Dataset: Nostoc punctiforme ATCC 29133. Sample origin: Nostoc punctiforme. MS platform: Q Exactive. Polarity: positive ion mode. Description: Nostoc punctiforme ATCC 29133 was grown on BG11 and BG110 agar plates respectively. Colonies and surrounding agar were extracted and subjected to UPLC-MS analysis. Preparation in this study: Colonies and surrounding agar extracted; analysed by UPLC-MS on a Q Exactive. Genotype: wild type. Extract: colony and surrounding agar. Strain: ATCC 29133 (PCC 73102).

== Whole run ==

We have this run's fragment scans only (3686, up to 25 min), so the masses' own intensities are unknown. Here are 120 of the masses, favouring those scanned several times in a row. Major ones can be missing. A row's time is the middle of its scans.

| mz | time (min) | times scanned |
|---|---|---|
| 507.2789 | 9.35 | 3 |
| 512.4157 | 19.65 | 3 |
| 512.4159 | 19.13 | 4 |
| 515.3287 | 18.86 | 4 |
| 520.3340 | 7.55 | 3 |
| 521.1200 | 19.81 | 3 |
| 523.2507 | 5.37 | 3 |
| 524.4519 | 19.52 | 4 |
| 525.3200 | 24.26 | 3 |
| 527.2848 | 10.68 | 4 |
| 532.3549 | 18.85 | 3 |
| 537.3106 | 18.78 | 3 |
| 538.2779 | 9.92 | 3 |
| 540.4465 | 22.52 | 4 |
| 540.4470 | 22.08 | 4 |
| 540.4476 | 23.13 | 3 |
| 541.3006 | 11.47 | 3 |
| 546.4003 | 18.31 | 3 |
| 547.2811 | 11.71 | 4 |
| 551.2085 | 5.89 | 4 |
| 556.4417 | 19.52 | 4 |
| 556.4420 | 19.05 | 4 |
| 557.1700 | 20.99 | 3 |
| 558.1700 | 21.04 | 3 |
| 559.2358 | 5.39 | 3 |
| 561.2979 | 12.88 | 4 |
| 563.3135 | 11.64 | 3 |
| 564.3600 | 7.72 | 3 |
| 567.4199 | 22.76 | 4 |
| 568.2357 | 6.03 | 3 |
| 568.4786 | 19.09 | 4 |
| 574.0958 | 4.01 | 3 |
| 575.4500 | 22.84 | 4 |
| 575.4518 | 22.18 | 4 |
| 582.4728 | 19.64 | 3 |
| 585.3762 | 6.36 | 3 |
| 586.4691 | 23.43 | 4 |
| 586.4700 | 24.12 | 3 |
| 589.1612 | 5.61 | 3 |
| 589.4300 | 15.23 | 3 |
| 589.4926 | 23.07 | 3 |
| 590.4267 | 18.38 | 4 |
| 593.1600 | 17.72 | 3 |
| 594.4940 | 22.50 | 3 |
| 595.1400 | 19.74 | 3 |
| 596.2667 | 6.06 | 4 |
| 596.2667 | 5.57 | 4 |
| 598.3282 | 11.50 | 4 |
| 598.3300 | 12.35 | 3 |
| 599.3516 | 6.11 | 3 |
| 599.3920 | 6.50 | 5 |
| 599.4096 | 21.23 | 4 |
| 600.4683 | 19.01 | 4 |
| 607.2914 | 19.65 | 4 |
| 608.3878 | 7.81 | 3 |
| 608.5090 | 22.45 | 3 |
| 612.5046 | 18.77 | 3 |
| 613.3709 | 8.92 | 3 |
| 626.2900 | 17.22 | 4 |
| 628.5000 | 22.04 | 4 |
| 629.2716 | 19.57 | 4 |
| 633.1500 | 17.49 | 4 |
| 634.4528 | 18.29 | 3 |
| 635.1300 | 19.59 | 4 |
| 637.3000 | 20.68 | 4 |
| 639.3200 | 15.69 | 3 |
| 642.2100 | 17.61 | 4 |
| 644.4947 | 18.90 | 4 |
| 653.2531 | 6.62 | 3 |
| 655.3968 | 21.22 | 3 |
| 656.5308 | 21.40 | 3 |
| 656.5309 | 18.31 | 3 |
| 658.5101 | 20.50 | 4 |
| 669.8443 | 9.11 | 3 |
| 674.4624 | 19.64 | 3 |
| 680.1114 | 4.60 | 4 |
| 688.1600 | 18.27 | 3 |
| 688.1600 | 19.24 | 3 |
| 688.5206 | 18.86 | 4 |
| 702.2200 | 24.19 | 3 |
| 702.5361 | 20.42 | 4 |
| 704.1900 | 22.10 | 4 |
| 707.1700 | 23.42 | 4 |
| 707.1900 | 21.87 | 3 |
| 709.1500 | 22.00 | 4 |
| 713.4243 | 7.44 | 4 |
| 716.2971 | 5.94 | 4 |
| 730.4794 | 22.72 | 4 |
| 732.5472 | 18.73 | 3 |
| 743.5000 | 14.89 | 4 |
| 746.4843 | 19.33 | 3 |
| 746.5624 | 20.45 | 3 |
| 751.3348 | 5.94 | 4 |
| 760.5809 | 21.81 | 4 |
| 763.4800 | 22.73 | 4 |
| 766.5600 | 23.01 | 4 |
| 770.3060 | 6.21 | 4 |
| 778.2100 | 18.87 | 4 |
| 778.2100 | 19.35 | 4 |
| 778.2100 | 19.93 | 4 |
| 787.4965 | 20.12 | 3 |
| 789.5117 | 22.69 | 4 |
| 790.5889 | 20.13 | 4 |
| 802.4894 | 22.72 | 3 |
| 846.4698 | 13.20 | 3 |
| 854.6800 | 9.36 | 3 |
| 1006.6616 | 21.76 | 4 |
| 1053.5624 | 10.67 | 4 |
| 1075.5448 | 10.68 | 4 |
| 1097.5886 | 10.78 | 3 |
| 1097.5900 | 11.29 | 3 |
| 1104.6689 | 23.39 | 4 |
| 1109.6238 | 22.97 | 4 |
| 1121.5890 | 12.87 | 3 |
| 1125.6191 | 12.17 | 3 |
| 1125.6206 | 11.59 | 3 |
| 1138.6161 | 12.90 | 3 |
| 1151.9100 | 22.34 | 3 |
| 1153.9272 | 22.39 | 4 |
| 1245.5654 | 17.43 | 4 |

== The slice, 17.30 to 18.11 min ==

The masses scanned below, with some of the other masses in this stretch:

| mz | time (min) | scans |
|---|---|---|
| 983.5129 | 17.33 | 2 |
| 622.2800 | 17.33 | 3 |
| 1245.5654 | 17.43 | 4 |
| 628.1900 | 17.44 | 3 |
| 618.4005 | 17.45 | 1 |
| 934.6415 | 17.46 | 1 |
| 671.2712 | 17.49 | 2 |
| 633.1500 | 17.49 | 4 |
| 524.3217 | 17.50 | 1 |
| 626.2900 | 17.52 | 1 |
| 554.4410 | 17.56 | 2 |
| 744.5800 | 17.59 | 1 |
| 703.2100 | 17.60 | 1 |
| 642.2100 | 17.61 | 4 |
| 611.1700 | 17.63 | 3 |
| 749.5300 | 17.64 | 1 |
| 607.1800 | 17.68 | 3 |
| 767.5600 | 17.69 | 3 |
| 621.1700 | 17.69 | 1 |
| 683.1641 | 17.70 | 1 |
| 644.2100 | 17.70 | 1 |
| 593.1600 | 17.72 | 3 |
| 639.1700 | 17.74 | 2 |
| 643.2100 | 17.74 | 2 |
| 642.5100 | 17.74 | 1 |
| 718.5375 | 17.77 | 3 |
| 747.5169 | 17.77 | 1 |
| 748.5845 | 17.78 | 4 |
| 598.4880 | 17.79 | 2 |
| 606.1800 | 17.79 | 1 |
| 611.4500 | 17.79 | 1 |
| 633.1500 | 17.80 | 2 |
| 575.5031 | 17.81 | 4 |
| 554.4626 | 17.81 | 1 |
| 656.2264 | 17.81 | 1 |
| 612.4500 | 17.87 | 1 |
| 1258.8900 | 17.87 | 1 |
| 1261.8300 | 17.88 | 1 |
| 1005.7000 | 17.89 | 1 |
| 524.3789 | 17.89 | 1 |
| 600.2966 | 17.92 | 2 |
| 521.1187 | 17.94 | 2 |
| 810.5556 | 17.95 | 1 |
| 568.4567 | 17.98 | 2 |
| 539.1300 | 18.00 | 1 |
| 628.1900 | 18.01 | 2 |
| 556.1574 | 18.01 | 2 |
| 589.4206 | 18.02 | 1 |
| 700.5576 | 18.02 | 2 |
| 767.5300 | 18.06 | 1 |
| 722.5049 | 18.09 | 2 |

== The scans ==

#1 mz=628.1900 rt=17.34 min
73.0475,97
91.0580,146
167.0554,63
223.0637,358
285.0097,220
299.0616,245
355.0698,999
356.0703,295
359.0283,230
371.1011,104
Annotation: Likely siloxane background ion.

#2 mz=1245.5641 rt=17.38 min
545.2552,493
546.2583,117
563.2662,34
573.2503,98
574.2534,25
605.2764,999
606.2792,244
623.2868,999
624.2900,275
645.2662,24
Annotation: Tentative composition C72H77N8O12+. Some main peaks are unassigned, so the spectrum may be mixed.

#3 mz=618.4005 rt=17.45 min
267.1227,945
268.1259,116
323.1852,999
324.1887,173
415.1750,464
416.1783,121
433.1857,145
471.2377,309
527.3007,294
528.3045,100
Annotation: Ion C35H56NO8+, likely [M+NH4]+ of C35H52O8; structure open.
Peaks: m/z 433.1857 C23H29O8+; m/z 323.1852 C18H27O5+; m/z 267.1227 C14H19O5+
Candidates for C35H52O8 [M+NH4]+, with the chance of each: CC(C)(C)c1cc(CCC(=O)OCC(CO)(CO)COC(=O)CCc2cc(C(C)(C)C)c(O)c(C(C)(C)C)c2)ccc1O (in silico), p=0.16; something else, p=0.84

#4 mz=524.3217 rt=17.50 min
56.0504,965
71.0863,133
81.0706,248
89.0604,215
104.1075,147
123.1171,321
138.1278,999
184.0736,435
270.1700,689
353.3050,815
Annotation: Candidate ion formulas, none certain: C28H46NO8+, score 0.76. Assuming C28H46NO8+: assigned product ions: 353.3050 C22H41O3+, 270.1700 C14H24NO4+, 138.1278 C9H16N+, 123.1171 C9H15+, 104.1075 C5H14NO+, 81.0706 C6H9+, 71.0863 C5H11+, 56.0504 C3H6N+. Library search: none.

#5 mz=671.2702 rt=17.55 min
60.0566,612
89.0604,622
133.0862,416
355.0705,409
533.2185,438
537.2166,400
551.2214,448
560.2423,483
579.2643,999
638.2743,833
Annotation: Fragments with one fitting formula: 89.0604 C4H9O2+. Commonly read as 89.0604 (polyethylene glycol unit), though other structures fit. No formula scored well. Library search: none.

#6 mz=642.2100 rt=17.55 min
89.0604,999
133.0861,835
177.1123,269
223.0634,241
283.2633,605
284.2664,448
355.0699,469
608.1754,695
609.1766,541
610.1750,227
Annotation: Fragments with one fitting formula: 89.0604 C4H9O2+. Commonly read as 89.0604 (polyethylene glycol unit), though other structures fit. No formula scored well. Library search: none.

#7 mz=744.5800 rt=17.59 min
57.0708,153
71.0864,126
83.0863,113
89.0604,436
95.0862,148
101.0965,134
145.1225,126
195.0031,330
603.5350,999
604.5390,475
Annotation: Fragments with one fitting formula: 101.0965 C6H13O+, 95.0862 C7H11+, 89.0604 C4H9O2+, 83.0863 C6H11+, 71.0864 C5H11+, 57.0708 C4H9+. Commonly read as 89.0604 (polyethylene glycol unit), though other structures fit. No formula scored well. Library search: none.

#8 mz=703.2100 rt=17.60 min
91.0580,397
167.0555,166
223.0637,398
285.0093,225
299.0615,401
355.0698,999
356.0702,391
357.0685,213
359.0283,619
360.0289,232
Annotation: Likely siloxane background ion.

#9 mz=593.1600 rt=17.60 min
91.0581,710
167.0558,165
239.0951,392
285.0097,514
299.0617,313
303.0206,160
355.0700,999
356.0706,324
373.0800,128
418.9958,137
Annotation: Likely siloxane background ion.

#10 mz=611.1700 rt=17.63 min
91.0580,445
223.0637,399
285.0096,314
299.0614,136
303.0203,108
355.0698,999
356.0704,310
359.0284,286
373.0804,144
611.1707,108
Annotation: Likely siloxane background ion.

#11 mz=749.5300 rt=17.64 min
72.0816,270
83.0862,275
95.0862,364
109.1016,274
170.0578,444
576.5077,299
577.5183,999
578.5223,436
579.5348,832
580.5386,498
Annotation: Tentative composition C40H78O10P+.
Peaks: m/z 579.5348 C37H71O4+; m/z 170.0578 C8H10O4+•; m/z 109.1016 C8H13+; m/z 95.0862 C7H11+; m/z 83.0862 C6H11+

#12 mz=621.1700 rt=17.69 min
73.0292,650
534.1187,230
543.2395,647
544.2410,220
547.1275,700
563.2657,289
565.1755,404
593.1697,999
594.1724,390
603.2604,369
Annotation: Fragments with one fitting formula: 73.0292 C3H5O2+. No formula scored well. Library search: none.

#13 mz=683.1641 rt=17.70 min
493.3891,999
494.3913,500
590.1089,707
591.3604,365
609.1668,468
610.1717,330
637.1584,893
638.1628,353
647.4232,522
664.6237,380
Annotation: Precursor loses CH2O2 to 637.1584, C2H2O3 to 609.1668. No formula scored well. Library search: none.

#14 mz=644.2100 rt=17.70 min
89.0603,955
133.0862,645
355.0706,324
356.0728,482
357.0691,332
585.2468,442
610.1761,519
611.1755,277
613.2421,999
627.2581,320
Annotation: Fragments with one fitting formula: 89.0603 C4H9O2+. Commonly read as 89.0603 (polyethylene glycol unit), though other structures fit. No formula scored well. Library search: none.

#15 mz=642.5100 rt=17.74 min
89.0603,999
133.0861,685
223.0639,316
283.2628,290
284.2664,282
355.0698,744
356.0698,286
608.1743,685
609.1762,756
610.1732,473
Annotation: Tentative composition C40H68NO5+. Some main peaks are unassigned, so the spectrum may be mixed.

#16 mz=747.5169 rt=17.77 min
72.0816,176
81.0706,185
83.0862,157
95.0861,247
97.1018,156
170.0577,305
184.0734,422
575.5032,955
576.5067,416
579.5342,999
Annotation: Fragments with one fitting formula: 97.1018 C7H13+, 95.0861 C7H11+, 83.0862 C6H11+, 81.0706 C6H9+, 72.0816 C4H10N+. No formula scored well. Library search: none.

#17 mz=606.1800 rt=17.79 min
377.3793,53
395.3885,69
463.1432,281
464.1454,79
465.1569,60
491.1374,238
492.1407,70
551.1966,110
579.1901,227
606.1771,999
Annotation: No formula scored well. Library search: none.

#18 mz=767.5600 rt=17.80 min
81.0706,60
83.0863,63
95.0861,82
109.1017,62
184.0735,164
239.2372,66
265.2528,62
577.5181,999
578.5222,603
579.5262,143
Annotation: Fragments with one fitting formula: 109.1017 C8H13+, 95.0861 C7H11+, 83.0863 C6H11+, 81.0706 C6H9+. No formula scored well. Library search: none.

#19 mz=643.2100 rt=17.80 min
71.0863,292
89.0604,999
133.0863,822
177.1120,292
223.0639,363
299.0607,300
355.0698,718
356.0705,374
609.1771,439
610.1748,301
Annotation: Fragments with one fitting formula: 89.0604 C4H9O2+, 71.0863 C5H11+. Commonly read as 89.0604 (polyethylene glycol unit), though other structures fit. No formula scored well. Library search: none.

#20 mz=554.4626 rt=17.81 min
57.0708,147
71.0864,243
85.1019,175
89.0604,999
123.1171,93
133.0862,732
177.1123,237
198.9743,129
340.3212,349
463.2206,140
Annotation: Tentatively CCCCCCCCCCCCCCCOCCOCCOCCOCCOCCOCCOCCO or a related isomer (C29H60O8, [M+NH4]+). Likely class: Organooxygen compounds.
Peaks: m/z 123.1171 C9H15+; m/z 85.1019 C6H13+; m/z 71.0864 C5H11+; m/z 57.0708 C4H9+

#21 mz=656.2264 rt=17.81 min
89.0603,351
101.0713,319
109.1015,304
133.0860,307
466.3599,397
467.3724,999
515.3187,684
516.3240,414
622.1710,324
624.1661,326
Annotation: Fragments with one fitting formula: 109.1015 C8H13+, 101.0713 C4H9N2O+, 89.0603 C4H9O2+. Commonly read as 89.0603 (polyethylene glycol unit), though other structures fit. No formula scored well. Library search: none.

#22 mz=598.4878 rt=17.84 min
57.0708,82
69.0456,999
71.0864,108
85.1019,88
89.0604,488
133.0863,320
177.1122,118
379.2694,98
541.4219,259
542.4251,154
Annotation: Ion formula C31H68NO9+; adduct and structure open.

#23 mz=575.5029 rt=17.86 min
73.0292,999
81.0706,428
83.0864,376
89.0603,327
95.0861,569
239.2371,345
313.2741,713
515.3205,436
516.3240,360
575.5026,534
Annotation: Tentative composition C37H67O4+.
Peaks: m/z 575.5026 C37H67O4+ precursor; m/z 313.2741 C19H37O3+; m/z 239.2371 C16H31O+; m/z 95.0861 C7H11+; m/z 83.0864 C6H11+; m/z 81.0706 C6H9+; m/z 73.0292 C3H5O2+

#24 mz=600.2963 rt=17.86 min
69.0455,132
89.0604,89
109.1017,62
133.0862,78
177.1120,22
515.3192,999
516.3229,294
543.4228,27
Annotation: Fragments with one fitting formula: 109.1017 C8H13+, 89.0604 C4H9O2+, 69.0455 C3H5N2+. No formula scored well. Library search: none.

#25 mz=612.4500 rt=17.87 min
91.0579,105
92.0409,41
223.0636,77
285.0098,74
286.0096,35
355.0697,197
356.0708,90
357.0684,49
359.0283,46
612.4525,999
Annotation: No formula scored well. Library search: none.

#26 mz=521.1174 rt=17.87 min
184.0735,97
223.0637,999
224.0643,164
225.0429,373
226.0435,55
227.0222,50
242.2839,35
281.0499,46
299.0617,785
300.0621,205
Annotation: Likely siloxane background ion.

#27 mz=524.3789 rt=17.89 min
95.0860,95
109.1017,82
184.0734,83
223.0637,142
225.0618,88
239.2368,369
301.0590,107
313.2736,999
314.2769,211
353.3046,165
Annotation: Ion C26H54NO9+, likely [M+NH4]+ of C26H50O9; structure open.
Peaks: m/z 313.2736 C19H37O3+; m/z 239.2368 C16H31O+; m/z 225.0618 C7H13O8+; m/z 109.1017 C8H13+; m/z 95.0860 C7H11+

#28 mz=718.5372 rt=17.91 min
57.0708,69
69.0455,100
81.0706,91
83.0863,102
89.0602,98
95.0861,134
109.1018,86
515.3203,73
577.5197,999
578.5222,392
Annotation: Ion formula C39H77NO8P+; adduct and structure open. Likely class: Glycerophospholipids. This scan alone may not settle the call.
Peaks: m/z 577.5197 C37H69O4+; m/z 109.1018 C8H13+; m/z 95.0861 C7H11+; m/z 83.0863 C6H11+; m/z 81.0706 C6H9+; m/z 57.0708 C4H9+

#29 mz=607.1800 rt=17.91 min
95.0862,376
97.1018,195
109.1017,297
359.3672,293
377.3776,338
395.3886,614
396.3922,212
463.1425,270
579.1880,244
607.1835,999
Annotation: Precursor loses CO to 579.1880. Fragments with one fitting formula: 109.1017 C8H13+, 97.1018 C7H13+, 95.0862 C7H11+. No formula scored well. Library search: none.

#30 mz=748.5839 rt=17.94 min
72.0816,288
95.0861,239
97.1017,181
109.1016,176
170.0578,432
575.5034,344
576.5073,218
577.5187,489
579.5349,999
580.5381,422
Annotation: Fragments with one fitting formula: 109.1016 C8H13+, 97.1017 C7H13+, 95.0861 C7H11+, 72.0816 C4H10N+. No formula scored well. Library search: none.

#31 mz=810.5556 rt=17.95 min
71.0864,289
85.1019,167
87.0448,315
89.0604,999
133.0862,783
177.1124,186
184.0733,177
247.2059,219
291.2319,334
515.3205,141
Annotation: Tentatively CCCCCCCCCc1ccc(OCCOCCOCCOCCOCCOCCOCCOCCOCCOCCOCCOCCOCCO)cc1 or a related isomer (C41H76O14, [M+NH4]+).
Peaks: m/z 291.2319 C19H31O2+; m/z 247.2059 C17H27O+; m/z 177.1124 C8H17O4+; m/z 133.0862 C6H13O3+; m/z 89.0604 C4H9O2+; m/z 87.0448 C4H7O2+; m/z 85.1019 C6H13+; m/z 71.0864 C5H11+
Candidates for C41H76O14 [M+NH4]+, with the chance of each: CCCCCCCCCc1ccc(OCCOCCOCCOCCOCCOCCOCCOCCOCCOCCOCCOCCOCCO)cc1, p=0.23; CCCCCCC(C)(C)c1ccc(OCCOCCOCCOCCOCCOCCOCCOCCOCCOCCOCCOCCOCCO)cc1, p=0.05; CCC(C)CCC(CC)c1ccc(OCCOCCOCCOCCOCCOCCOCCOCCOCCOCCOCCOCCOCCO)cc1, p=0.05; CCCCCC(C)(CC)c1ccc(OCCOCCOCCOCCOCCOCCOCCOCCOCCOCCOCCOCCOCCO)cc1, p=0.03; something else, p=0.64

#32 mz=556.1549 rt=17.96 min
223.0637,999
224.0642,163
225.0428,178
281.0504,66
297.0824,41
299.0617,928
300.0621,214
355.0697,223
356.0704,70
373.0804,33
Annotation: Likely siloxane background ion.

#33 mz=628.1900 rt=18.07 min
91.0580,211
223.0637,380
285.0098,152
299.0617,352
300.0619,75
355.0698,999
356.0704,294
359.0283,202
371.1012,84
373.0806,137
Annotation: Likely siloxane background ion.

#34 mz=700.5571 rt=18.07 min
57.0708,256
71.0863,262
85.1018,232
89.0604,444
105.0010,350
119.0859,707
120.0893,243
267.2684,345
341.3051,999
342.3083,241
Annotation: Tentative composition C36H78NO11+.
Peaks: m/z 341.3051 C21H41O3+; m/z 267.2684 C18H35O+; m/z 119.0859 C9H11+; m/z 89.0604 C4H9O2+; m/z 85.1018 C6H13+; m/z 71.0863 C5H11+; m/z 57.0708 C4H9+
Candidates for C36H74O11 [M+NH4]+, with the chance of each: CCCCCCCCCCCCOCCOCCOCCOCCOCCOCCOCCOCCOCCOCCOCCCC, p=0.10; CCCCCCCCCCCCCCCCOCCOCCOCCOCCOCCOCCOCCOCCOCCOCCO, p=0.03; something else, p=0.87

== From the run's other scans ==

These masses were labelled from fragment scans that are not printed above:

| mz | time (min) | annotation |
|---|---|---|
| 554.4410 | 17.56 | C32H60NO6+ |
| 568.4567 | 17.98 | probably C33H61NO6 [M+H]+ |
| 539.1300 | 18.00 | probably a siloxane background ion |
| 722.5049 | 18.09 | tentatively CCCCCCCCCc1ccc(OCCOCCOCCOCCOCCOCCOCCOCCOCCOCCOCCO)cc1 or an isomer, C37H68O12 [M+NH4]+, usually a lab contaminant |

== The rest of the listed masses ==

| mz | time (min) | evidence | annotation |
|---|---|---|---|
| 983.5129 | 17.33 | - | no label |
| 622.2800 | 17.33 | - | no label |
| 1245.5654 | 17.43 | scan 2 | tentatively C72H77N8O12+ (the spectrum may be mixed) |
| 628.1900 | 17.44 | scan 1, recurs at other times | probably a siloxane background ion (perhaps background, or a peak's tail) |
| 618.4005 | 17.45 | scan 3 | probably C35H52O8 [M+NH4]+ |
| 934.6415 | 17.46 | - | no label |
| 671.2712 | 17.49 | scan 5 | no label |
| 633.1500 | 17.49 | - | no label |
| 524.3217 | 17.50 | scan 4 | no label |
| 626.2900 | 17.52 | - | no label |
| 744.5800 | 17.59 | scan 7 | no label |
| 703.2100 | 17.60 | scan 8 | probably a siloxane background ion |
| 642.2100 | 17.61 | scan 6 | no label |
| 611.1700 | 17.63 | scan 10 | probably a siloxane background ion |
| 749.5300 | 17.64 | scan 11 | tentatively C40H78O10P+ |
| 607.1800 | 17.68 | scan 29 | no label |
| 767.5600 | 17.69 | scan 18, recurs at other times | no label (perhaps background, or a peak's tail) |
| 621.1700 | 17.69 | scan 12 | no label |
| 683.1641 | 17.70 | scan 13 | no label |
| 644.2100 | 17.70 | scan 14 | no label |
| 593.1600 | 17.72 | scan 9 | probably a siloxane background ion |
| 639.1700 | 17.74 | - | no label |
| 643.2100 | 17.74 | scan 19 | no label |
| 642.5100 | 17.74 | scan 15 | tentatively C40H68NO5+ (the spectrum may be mixed) |
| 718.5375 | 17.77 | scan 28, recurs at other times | probably C39H77NO8P+ (perhaps background, or a peak's tail) |
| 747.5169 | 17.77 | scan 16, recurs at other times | no label (perhaps background, or a peak's tail) |
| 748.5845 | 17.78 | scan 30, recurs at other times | no label (perhaps background, or a peak's tail) |
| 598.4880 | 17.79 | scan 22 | probably C31H68NO9+ |
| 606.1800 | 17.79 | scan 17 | no label |
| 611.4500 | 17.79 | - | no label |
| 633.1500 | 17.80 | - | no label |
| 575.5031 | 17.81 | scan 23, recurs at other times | tentatively C37H67O4+ (perhaps background, or a peak's tail) |
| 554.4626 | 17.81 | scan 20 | tentatively CCCCCCCCCCCCCCCOCCOCCOCCOCCOCCOCCOCCO or an isomer, C29H60O8 [M+NH4]+, usually a lab contaminant |
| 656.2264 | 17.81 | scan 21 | no label |
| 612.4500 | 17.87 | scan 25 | no label |
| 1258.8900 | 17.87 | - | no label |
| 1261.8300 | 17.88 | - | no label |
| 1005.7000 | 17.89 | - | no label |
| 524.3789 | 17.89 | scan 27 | probably C26H50O9 [M+NH4]+ |
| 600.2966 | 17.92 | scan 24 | no label |
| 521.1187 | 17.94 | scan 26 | probably a siloxane background ion |
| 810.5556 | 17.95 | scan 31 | tentatively CCCCCCCCCc1ccc(OCCOCCOCCOCCOCCOCCOCCOCCOCCOCCOCCOCCOCCO)cc1 or an isomer, C41H76O14 [M+NH4]+, usually a lab contaminant |
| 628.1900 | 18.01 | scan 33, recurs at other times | probably a siloxane background ion (perhaps background, or a peak's tail) |
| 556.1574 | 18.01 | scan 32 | probably a siloxane background ion |
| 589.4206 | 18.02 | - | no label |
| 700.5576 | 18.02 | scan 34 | tentatively C36H78NO11+, in a PEG-type series, so probably a contaminant |
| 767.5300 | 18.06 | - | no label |